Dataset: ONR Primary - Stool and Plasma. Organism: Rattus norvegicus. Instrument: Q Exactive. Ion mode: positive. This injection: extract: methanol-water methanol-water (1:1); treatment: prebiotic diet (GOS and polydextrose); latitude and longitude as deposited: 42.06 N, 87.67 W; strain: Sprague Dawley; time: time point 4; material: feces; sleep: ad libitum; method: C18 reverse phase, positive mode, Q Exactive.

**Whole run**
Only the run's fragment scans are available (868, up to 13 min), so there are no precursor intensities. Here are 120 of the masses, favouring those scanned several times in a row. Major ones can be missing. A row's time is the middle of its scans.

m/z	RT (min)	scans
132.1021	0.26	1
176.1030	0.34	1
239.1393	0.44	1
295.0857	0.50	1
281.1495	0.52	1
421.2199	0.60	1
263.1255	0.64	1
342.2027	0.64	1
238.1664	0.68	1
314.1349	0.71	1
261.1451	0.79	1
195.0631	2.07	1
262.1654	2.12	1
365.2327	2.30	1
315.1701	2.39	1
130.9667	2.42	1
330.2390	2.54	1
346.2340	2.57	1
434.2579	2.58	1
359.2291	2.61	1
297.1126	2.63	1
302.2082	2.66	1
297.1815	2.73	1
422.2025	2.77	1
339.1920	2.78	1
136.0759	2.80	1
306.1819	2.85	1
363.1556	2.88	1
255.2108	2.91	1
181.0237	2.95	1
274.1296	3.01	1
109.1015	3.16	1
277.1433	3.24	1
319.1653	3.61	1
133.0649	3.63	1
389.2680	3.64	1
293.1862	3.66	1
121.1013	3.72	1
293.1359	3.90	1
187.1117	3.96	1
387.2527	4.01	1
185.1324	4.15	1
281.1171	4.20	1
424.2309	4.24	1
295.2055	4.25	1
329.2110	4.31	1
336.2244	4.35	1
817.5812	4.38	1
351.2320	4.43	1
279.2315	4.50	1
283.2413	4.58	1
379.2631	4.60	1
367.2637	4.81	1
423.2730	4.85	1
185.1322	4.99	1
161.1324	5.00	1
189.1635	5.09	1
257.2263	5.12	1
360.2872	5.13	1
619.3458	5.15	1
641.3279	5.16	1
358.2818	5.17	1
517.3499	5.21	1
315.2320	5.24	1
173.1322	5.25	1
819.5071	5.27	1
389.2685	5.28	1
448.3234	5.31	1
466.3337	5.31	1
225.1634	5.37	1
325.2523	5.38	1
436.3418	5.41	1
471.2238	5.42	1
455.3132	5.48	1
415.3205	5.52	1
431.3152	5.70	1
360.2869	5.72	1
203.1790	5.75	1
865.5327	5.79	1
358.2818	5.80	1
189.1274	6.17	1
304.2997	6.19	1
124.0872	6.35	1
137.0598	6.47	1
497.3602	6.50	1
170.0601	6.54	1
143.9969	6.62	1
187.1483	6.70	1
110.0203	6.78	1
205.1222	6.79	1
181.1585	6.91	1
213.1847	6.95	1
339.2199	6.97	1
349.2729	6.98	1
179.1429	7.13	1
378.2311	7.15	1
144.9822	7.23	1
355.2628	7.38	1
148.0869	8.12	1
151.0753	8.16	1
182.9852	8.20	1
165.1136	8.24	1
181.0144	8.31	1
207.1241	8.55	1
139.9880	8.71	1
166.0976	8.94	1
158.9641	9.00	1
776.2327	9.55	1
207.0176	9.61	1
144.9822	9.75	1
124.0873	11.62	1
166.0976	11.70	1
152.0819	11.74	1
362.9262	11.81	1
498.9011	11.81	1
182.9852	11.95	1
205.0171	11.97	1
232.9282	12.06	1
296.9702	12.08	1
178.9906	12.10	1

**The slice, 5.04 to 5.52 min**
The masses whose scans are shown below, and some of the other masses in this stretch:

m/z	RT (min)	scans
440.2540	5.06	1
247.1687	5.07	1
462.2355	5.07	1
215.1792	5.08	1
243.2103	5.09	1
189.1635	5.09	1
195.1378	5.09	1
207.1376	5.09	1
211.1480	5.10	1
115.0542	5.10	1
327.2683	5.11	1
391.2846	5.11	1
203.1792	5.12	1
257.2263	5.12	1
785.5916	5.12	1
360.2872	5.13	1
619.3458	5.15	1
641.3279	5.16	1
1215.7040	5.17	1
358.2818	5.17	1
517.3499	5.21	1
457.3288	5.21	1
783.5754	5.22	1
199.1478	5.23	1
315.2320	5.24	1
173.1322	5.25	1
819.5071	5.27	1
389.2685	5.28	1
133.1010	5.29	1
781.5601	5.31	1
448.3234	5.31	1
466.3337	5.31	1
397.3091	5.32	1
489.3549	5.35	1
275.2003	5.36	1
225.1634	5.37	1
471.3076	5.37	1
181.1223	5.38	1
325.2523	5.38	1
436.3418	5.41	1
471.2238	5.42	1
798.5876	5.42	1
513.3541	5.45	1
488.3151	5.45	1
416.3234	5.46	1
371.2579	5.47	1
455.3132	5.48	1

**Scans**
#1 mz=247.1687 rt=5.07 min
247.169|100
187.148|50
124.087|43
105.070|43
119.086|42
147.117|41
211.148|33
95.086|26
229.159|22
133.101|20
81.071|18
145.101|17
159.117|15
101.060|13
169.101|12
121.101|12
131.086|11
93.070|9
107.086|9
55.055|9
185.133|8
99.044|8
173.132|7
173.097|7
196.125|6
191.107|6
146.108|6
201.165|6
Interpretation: The ion is C16H23O2+. Estimated probability 1.00.
Peak formulas, by exact mass: 55.055 C4H7+ | 81.071 C6H9+ | 93.070 C7H9+ | 95.086 C7H11+ | 99.044 C5H7O2+ | 101.060 C5H9O2+ | 105.070 C8H9+ | 107.086 C8H11+ | 119.086 C9H11+ | 121.101 C9H13+ | 131.086 C10H11+ | 133.101 C10H13+ | 145.101 C11H13+ | 146.108 C11H14+• | 147.117 C11H15+ | 159.117 C12H15+ loss of C4H8O2 | 169.101 C13H13+ | 173.097 C12H13O+ loss of C4H10O | 173.132 C13H17+ loss of C3H6O2 | 185.133 C14H17+ loss of C2H6O2 | 187.148 C14H19+ loss of C2H4O2 | 191.107 C12H15O2+ loss of C4H8 | 196.125 C15H16+• | 201.165 C15H21+ loss of CH2O2 | 211.148 C16H19+ loss of 2 H2O | 229.159 C16H21O+ loss of H2O | 247.169 C16H23O2+ (precursor)

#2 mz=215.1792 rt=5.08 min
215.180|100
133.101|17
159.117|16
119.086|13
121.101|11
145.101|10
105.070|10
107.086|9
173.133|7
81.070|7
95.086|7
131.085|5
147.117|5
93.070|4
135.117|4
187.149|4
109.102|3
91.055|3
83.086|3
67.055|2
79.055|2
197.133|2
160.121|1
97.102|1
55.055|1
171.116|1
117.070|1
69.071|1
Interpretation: The ion is C16H23+. Possibly formed in the source. Estimated probability 1.00.
Peak formulas, by exact mass: 55.055 C4H7+ | 67.055 C5H7+ | 69.071 C5H9+ | 79.055 C6H7+ | 81.070 C6H9+ | 83.086 C6H11+ | 91.055 C7H7+ | 93.070 C7H9+ | 95.086 C7H11+ | 97.102 C7H13+ | 105.070 C8H9+ | 107.086 C8H11+ | 109.102 C8H13+ | 117.070 C9H9+ loss of C7H14 | 119.086 C9H11+ loss of C7H12 | 121.101 C9H13+ loss of C7H10 | 131.085 C10H11+ loss of C6H12 | 133.101 C10H13+ loss of C6H10 | 135.117 C10H15+ loss of C6H8 | 145.101 C11H13+ loss of C5H10 | 147.117 C11H15+ loss of C5H8 | 159.117 C12H15+ loss of C4H8 | 171.116 C13H15+ loss of C3H8 | 173.133 C13H17+ loss of C3H6 | 187.149 C14H19+ loss of C2H4 | 215.180 C16H23+ (precursor)

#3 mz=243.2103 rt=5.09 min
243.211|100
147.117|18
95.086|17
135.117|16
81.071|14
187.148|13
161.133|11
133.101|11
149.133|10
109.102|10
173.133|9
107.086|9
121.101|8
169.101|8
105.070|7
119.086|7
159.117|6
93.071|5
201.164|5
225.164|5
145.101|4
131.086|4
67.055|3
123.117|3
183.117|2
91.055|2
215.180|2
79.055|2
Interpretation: The ion is C18H27+. Estimated probability 1.00.
Peak formulas, by exact mass: 67.055 C5H7+ | 79.055 C6H7+ | 81.071 C6H9+ | 91.055 C7H7+ | 93.071 C7H9+ | 95.086 C7H11+ | 105.070 C8H9+ | 107.086 C8H11+ | 109.102 C8H13+ | 119.086 C9H11+ | 121.101 C9H13+ | 123.117 C9H15+ | 131.086 C10H11+ | 133.101 C10H13+ | 135.117 C10H15+ | 145.101 C11H13+ loss of C7H14 | 147.117 C11H15+ loss of C7H12 | 149.133 C11H17+ loss of C7H10 | 159.117 C12H15+ loss of C6H12 | 161.133 C12H17+ loss of C6H10 | 173.133 C13H17+ loss of C5H10 | 187.148 C14H19+ loss of C4H8 | 201.164 C15H21+ loss of C3H6 | 215.180 C16H23+ loss of C2H4 | 243.211 C18H27+ (precursor)

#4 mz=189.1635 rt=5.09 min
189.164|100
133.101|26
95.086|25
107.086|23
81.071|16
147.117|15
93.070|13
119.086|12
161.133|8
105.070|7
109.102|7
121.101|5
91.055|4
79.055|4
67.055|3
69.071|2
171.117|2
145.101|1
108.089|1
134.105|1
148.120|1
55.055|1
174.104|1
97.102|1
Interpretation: The ion is C14H21+. Estimated probability 1.00.
Peak formulas, by exact mass: 55.055 C4H7+ | 67.055 C5H7+ | 69.071 C5H9+ | 79.055 C6H7+ | 81.071 C6H9+ | 91.055 C7H7+ loss of C7H14 | 93.070 C7H9+ loss of C7H12 | 95.086 C7H11+ loss of C7H10 | 97.102 C7H13+ loss of C7H8 | 105.070 C8H9+ loss of C6H12 | 107.086 C8H11+ loss of C6H10 | 109.102 C8H13+ loss of C6H8 | 119.086 C9H11+ loss of C5H10 | 121.101 C9H13+ loss of C5H8 | 133.101 C10H13+ loss of C4H8 | 145.101 C11H13+ loss of C3H8 | 147.117 C11H15+ loss of C3H6 | 161.133 C12H17+ loss of C2H4 | 189.164 C14H21+ (precursor)

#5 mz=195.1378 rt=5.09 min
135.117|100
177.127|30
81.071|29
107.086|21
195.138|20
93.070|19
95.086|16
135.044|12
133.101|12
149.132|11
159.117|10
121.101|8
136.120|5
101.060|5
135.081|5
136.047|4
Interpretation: The ion is C12H19O2+. Estimated probability 1.00.
Peak formulas, by exact mass: 81.071 C6H9+ | 93.070 C7H9+ | 95.086 C7H11+ | 101.060 C5H9O2+ loss of C7H10 | 107.086 C8H11+ loss of C4H8O2 | 121.101 C9H13+ loss of C3H6O2 | 133.101 C10H13+ loss of C2H6O2 | 135.081 C9H11O+ loss of C3H8O | 135.117 C10H15+ loss of C2H4O2 | 149.132 C11H17+ loss of CH2O2 | 159.117 C12H15+ loss of 2 H2O | 177.127 C12H17O+ loss of H2O | 195.138 C12H19O2+ (precursor)

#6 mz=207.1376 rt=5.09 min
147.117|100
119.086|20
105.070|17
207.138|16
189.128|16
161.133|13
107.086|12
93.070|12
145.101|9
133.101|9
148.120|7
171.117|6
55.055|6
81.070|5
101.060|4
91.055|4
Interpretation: The ion is C13H19O2+. Estimated probability 1.00.
Peak formulas, by exact mass: 55.055 C4H7+ | 81.070 C6H9+ | 91.055 C7H7+ | 93.070 C7H9+ | 101.060 C5H9O2+ | 105.070 C8H9+ | 107.086 C8H11+ | 119.086 C9H11+ loss of C4H8O2 | 133.101 C10H13+ loss of C3H6O2 | 145.101 C11H13+ loss of C2H6O2 | 147.117 C11H15+ loss of C2H4O2 | 161.133 C12H17+ loss of CH2O2 | 171.117 C13H15+ loss of 2 H2O | 189.128 C13H17O+ loss of H2O | 207.138 C13H19O2+ (precursor)

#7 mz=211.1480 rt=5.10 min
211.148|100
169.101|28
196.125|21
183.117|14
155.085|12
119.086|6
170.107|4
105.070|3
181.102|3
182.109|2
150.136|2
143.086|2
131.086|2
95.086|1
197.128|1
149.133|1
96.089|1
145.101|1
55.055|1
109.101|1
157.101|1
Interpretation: The ion is C16H19+. Estimated probability 1.00.
Peak formulas, by exact mass: 55.055 C4H7+ | 95.086 C7H11+ | 105.070 C8H9+ | 109.101 C8H13+ | 119.086 C9H11+ loss of C7H8 | 131.086 C10H11+ loss of C6H8 | 143.086 C11H11+ loss of C5H8 | 145.101 C11H13+ loss of C5H6 | 155.085 C12H11+ loss of C4H8 | 157.101 C12H13+ loss of C4H6 | 169.101 C13H13+ loss of C3H6 | 181.102 C14H13+ loss of C2H6 | 183.117 C14H15+ loss of C2H4 | 196.125 C15H16+• | 211.148 C16H19+ (precursor)

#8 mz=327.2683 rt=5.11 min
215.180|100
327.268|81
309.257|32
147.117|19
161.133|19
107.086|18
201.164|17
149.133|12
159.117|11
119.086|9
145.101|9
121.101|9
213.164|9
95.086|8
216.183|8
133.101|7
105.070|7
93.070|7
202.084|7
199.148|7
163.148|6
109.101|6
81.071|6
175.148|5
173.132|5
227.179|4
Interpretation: The ion is C23H35O+. Estimated probability 1.00.
Peak formulas, by exact mass: 81.071 C6H9+ | 93.070 C7H9+ | 95.086 C7H11+ | 105.070 C8H9+ | 107.086 C8H11+ | 109.101 C8H13+ | 119.086 C9H11+ | 121.101 C9H13+ | 133.101 C10H13+ | 145.101 C11H13+ | 147.117 C11H15+ | 149.133 C11H17+ | 159.117 C12H15+ | 161.133 C12H17+ | 163.148 C12H19+ | 173.132 C13H17+ | 175.148 C13H19+ | 199.148 C15H19+ | 201.164 C15H21+ | 213.164 C16H21+ | 215.180 C16H23+ | 227.179 C17H23+ | 309.257 C23H33+ loss of H2O | 327.268 C23H35O+ (precursor)

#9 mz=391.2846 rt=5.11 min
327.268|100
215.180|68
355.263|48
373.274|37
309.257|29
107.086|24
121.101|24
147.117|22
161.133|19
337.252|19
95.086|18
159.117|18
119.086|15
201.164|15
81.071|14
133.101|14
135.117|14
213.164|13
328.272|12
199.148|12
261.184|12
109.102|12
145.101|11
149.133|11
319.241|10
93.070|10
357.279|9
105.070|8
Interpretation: Neutral formula C24H38O4 ([M+H]+); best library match 12-Ketolithocholic acid, SMILES CC(CCC(=O)O)C1CCC2C3CCC4CC(O)CCC4(C)C3CC(=O)C12C.
Peak formulas, by exact mass: 95.086 C7H11+ | 105.070 C8H9+ | 107.086 C8H11+ | 109.102 C8H13+ | 119.086 C9H11+ | 121.101 C9H13+ | 133.101 C10H13+ | 135.117 C10H15+ | 145.101 C11H13+ | 147.117 C11H15+ | 149.133 C11H17+ | 159.117 C12H15+ | 161.133 C12H17+ | 199.148 C15H19+ | 201.164 C15H21+ | 213.164 C16H21+ | 215.180 C16H23+ | 309.257 C23H33+ | 327.268 C23H35O+ loss of CH2O2 + H2O | 337.252 C24H33O+ loss of 3 H2O | 355.263 C24H35O2+ loss of 2 H2O | 373.274 C24H37O3+ loss of H2O

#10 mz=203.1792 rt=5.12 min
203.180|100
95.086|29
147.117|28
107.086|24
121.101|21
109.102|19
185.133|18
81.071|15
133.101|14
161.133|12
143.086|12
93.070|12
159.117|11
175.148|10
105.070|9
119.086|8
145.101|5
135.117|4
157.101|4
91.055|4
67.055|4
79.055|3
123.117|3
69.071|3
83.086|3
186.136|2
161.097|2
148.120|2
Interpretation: The ion is C15H23+. Estimated probability 1.00.
Peak formulas, by exact mass: 67.055 C5H7+ | 69.071 C5H9+ | 79.055 C6H7+ | 81.071 C6H9+ | 83.086 C6H11+ | 91.055 C7H7+ | 93.070 C7H9+ | 95.086 C7H11+ | 105.070 C8H9+ loss of C7H14 | 107.086 C8H11+ loss of C7H12 | 109.102 C8H13+ loss of C7H10 | 119.086 C9H11+ loss of C6H12 | 121.101 C9H13+ loss of C6H10 | 123.117 C9H15+ loss of C6H8 | 133.101 C10H13+ loss of C5H10 | 135.117 C10H15+ loss of C5H8 | 145.101 C11H13+ loss of C4H10 | 147.117 C11H15+ loss of C4H8 | 159.117 C12H15+ loss of C3H8 | 161.133 C12H17+ loss of C3H6 | 175.148 C13H19+ loss of C2H4 | 203.180 C15H23+ (precursor)

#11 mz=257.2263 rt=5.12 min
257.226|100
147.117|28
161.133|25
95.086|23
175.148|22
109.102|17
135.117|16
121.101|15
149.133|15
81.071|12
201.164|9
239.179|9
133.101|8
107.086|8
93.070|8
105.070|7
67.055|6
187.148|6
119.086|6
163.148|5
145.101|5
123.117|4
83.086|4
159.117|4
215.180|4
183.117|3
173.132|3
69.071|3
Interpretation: The ion is C19H29+. Estimated probability 1.00. Class: Steroids and steroid derivatives.
Peak formulas, by exact mass: 67.055 C5H7+ | 69.071 C5H9+ | 81.071 C6H9+ | 83.086 C6H11+ | 93.070 C7H9+ | 95.086 C7H11+ | 105.070 C8H9+ | 107.086 C8H11+ | 109.102 C8H13+ | 119.086 C9H11+ | 121.101 C9H13+ | 123.117 C9H15+ | 133.101 C10H13+ | 135.117 C10H15+ | 145.101 C11H13+ | 147.117 C11H15+ | 149.133 C11H17+ | 159.117 C12H15+ loss of C7H14 | 161.133 C12H17+ loss of C7H12 | 163.148 C12H19+ loss of C7H10 | 173.132 C13H17+ loss of C6H12 | 175.148 C13H19+ loss of C6H10 | 187.148 C14H19+ loss of C5H10 | 201.164 C15H21+ loss of C4H8 | 215.180 C16H23+ loss of C3H6 | 257.226 C19H29+ (precursor)
Candidates, with the chance of each: Androstane-3,17-diol, CC12CCC3C(CCC4CC(O)CCC43C)C1CCC2O as [M+H-2H2O]+ (0.17) | CC12CCCC1C1CC=C3CC(O)CCC3(C)C1CC2 as [M+H-H2O]+ (0.09) | CC12CCCC=C1CCC1C2CCC2(C)C(O)CCC12 as [M+H-H2O]+ (0.09) | something else (0.65)

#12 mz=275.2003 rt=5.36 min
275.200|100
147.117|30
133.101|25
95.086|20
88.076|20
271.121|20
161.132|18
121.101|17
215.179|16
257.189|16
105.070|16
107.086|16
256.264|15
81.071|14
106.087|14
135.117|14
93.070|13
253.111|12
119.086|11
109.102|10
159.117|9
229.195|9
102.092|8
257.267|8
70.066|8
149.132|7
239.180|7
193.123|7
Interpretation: Losses from the precursor: H2O to 257.189, 2 H2O to 239.180, CH2O2 to 229.195, C2H4O2 to 215.179. Low-mass fragments fit 161.132 C12H17+, 159.117 C12H15+, 149.132 C11H17+, 147.117 C11H15+, 135.117 C10H15+, 133.101 C10H13+, 121.101 C9H13+, 119.086 C9H11+, 109.102 C8H13+, 107.086 C8H11+, 105.070 C8H9+, 95.086 C7H11+, 93.070 C7H9+, 81.071 C6H9+, 70.066 C4H8N+. No confident formula. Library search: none.

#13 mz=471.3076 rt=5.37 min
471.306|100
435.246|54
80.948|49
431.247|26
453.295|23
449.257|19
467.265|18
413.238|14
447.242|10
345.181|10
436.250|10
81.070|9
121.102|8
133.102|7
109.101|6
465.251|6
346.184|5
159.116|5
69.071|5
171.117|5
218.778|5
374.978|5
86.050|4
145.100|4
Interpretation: Low-mass fragments fit 171.117 C13H15+, 133.102 C10H13+, 121.102 C9H13+, 109.101 C8H13+, 81.070 C6H9+, 69.071 C5H9+. No confident formula. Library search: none.

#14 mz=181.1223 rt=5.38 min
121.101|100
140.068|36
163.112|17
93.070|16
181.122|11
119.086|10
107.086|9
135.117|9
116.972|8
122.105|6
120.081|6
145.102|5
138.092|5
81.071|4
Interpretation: C11H17O2+; most likely C11H16O2 as [M+H]+. No structure assigned. Estimated probability 0.89.
Peak formulas, by exact mass: 81.071 C6H9+ | 93.070 C7H9+ loss of C4H8O2 | 107.086 C8H11+ loss of C3H6O2 | 119.086 C9H11+ loss of C2H6O2 | 121.101 C9H13+ loss of C2H4O2 | 135.117 C10H15+ loss of CH2O2 | 145.102 C11H13+ loss of 2 H2O | 163.112 C11H15O+ loss of H2O | 181.122 C11H17O2+ (precursor)

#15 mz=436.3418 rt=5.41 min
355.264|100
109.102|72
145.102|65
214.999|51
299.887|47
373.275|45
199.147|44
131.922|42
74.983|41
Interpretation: C26H46NO4+; most likely C26H42O4 as [M+NH4]+. No structure assigned. Estimated probability 0.70.
Peak formulas, by exact mass: 109.102 C8H13+ | 145.102 C11H13+ | 355.264 C24H35O2+ | 373.275 C24H37O3+

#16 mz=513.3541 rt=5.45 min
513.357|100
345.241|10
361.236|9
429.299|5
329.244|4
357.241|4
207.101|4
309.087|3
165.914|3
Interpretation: C30H50NaO5+; most likely C30H50O5 as [M+Na]+. No structure assigned. Estimated probability 0.71. Class: Prenol lipids.
Peak formulas, by exact mass: 207.101 C10H16NaO3+ | 345.241 C20H34NaO3+ | 357.241 C21H34NaO3+ | 361.236 C20H34NaO4+ | 513.357 C30H50NaO5+ (precursor)
Candidates for C30H50O5 [M+Na]+, with the chance of each: CC(C)=CCC(O)C(C)=CC(O)CC(C)=CCCC=C(C)CC(O)C=C(C)C(O)C(O)C=C(C)C (in silico) (0.07) | CC(C)=CCCC1(C)OC1CCC1(C)OC1CCC1OC1(C)CCC1OC1(C)CCC1OC1(C)C (0.03) | something else (0.90)

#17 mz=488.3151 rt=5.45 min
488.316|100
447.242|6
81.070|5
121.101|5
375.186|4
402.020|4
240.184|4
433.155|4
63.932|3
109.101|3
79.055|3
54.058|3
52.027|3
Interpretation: Tentative composition C27H47NNaO3S+. Another ion of the same compound would help confirm this.

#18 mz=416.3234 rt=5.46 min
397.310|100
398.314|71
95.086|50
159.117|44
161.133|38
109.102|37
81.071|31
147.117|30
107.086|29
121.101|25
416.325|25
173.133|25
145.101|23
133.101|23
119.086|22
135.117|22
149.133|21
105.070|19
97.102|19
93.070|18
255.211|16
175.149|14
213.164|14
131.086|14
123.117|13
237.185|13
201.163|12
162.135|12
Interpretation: The ion is C27H43O3+. What was isolated is the M+1 isotope of that ion. Estimated probability 0.96.

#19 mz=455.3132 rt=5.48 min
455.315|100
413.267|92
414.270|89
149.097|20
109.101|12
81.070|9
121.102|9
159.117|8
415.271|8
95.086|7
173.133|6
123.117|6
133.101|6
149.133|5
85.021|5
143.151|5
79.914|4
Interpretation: Tentative composition C27H44NaO4+. This scan alone may not settle the call. Estimated probability 0.68.
Peak formulas, by exact mass: 81.070 C6H9+ | 95.086 C7H11+ | 109.101 C8H13+ | 121.102 C9H13+ | 123.117 C9H15+ | 133.101 C10H13+ | 149.097 C10H13O+ | 149.133 C11H17+ | 159.117 C12H15+ | 173.133 C13H17+ | 413.267 C24H38NaO4+ loss of C3H6 | 455.315 C27H44NaO4+ (precursor)
Candidates for C27H44O4 [M+Na]+, with the chance of each: Calcitetrol, C=C1C(=CC=C2CCCC3(C)C2CCC3C(C)CCC(O)C(C)(C)O)CC(O)CC1O (0.11) | something else (0.89)

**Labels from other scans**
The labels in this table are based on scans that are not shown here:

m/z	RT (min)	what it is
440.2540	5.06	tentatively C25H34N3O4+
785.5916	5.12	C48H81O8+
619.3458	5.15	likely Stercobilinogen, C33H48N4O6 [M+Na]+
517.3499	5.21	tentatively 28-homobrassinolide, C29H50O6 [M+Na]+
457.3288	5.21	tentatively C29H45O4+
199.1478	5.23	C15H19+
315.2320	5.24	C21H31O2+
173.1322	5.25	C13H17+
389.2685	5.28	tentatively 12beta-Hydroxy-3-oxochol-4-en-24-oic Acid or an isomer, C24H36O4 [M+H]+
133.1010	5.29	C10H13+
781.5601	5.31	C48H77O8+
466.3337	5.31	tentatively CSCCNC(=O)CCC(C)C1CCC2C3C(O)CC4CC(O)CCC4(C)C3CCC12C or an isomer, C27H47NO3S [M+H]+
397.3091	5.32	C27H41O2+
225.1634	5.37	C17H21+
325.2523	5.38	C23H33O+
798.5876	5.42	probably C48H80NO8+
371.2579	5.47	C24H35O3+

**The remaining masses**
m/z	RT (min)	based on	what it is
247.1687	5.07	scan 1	C16H23O2+
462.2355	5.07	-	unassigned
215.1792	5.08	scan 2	C16H23+
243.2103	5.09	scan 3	C18H27+
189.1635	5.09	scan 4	C14H21+
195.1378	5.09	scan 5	C12H19O2+
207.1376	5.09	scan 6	C13H19O2+
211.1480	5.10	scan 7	C16H19+
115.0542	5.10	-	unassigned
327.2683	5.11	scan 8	C23H35O+
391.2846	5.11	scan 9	putatively 12-Ketolithocholic acid, C24H38O4 [M+H]+
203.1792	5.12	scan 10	C15H23+
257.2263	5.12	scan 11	C19H29+
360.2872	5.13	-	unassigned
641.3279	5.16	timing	probably [M+2Na-H]+ of the molecule that gives 619.3458 (likely Stercobilinogen)
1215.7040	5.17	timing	probably [2M+Na]+ of the molecule that gives 619.3458 (likely Stercobilinogen)
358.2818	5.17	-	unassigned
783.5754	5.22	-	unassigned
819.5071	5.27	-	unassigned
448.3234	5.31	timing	probably [M+H-H2O]+ of the molecule that gives 466.3337 (C27H47NO3S)
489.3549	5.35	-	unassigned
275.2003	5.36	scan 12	unassigned
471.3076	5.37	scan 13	unassigned
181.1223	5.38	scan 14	probably C11H16O2 [M+H]+
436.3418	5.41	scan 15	probably C26H42O4 [M+NH4]+
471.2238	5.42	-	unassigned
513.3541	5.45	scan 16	probably C30H50O5 [M+Na]+
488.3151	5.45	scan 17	tentatively C27H47NNaO3S+
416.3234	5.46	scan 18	perhaps an isotope peak of C27H43O3+
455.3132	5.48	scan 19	tentatively C27H44NaO4+

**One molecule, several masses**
- At 5.15 min, 3 masses probably come from one molecule, likely Stercobilinogen (C33H48N4O6): 619.3458 [M+Na]+, 641.3279 [M+2Na-H]+ and 1215.7040 [2M+Na]+.
- At 5.31 min, 2 masses probably come from one molecule, tentatively CSCCNC(=O)CCC(C)C1CCC2C3C(O)CC4CC(O)CCC4(C)C3CCC12C or an isomer (C27H47NO3S): 466.3337 [M+H]+ and 448.3234 [M+H-H2O]+.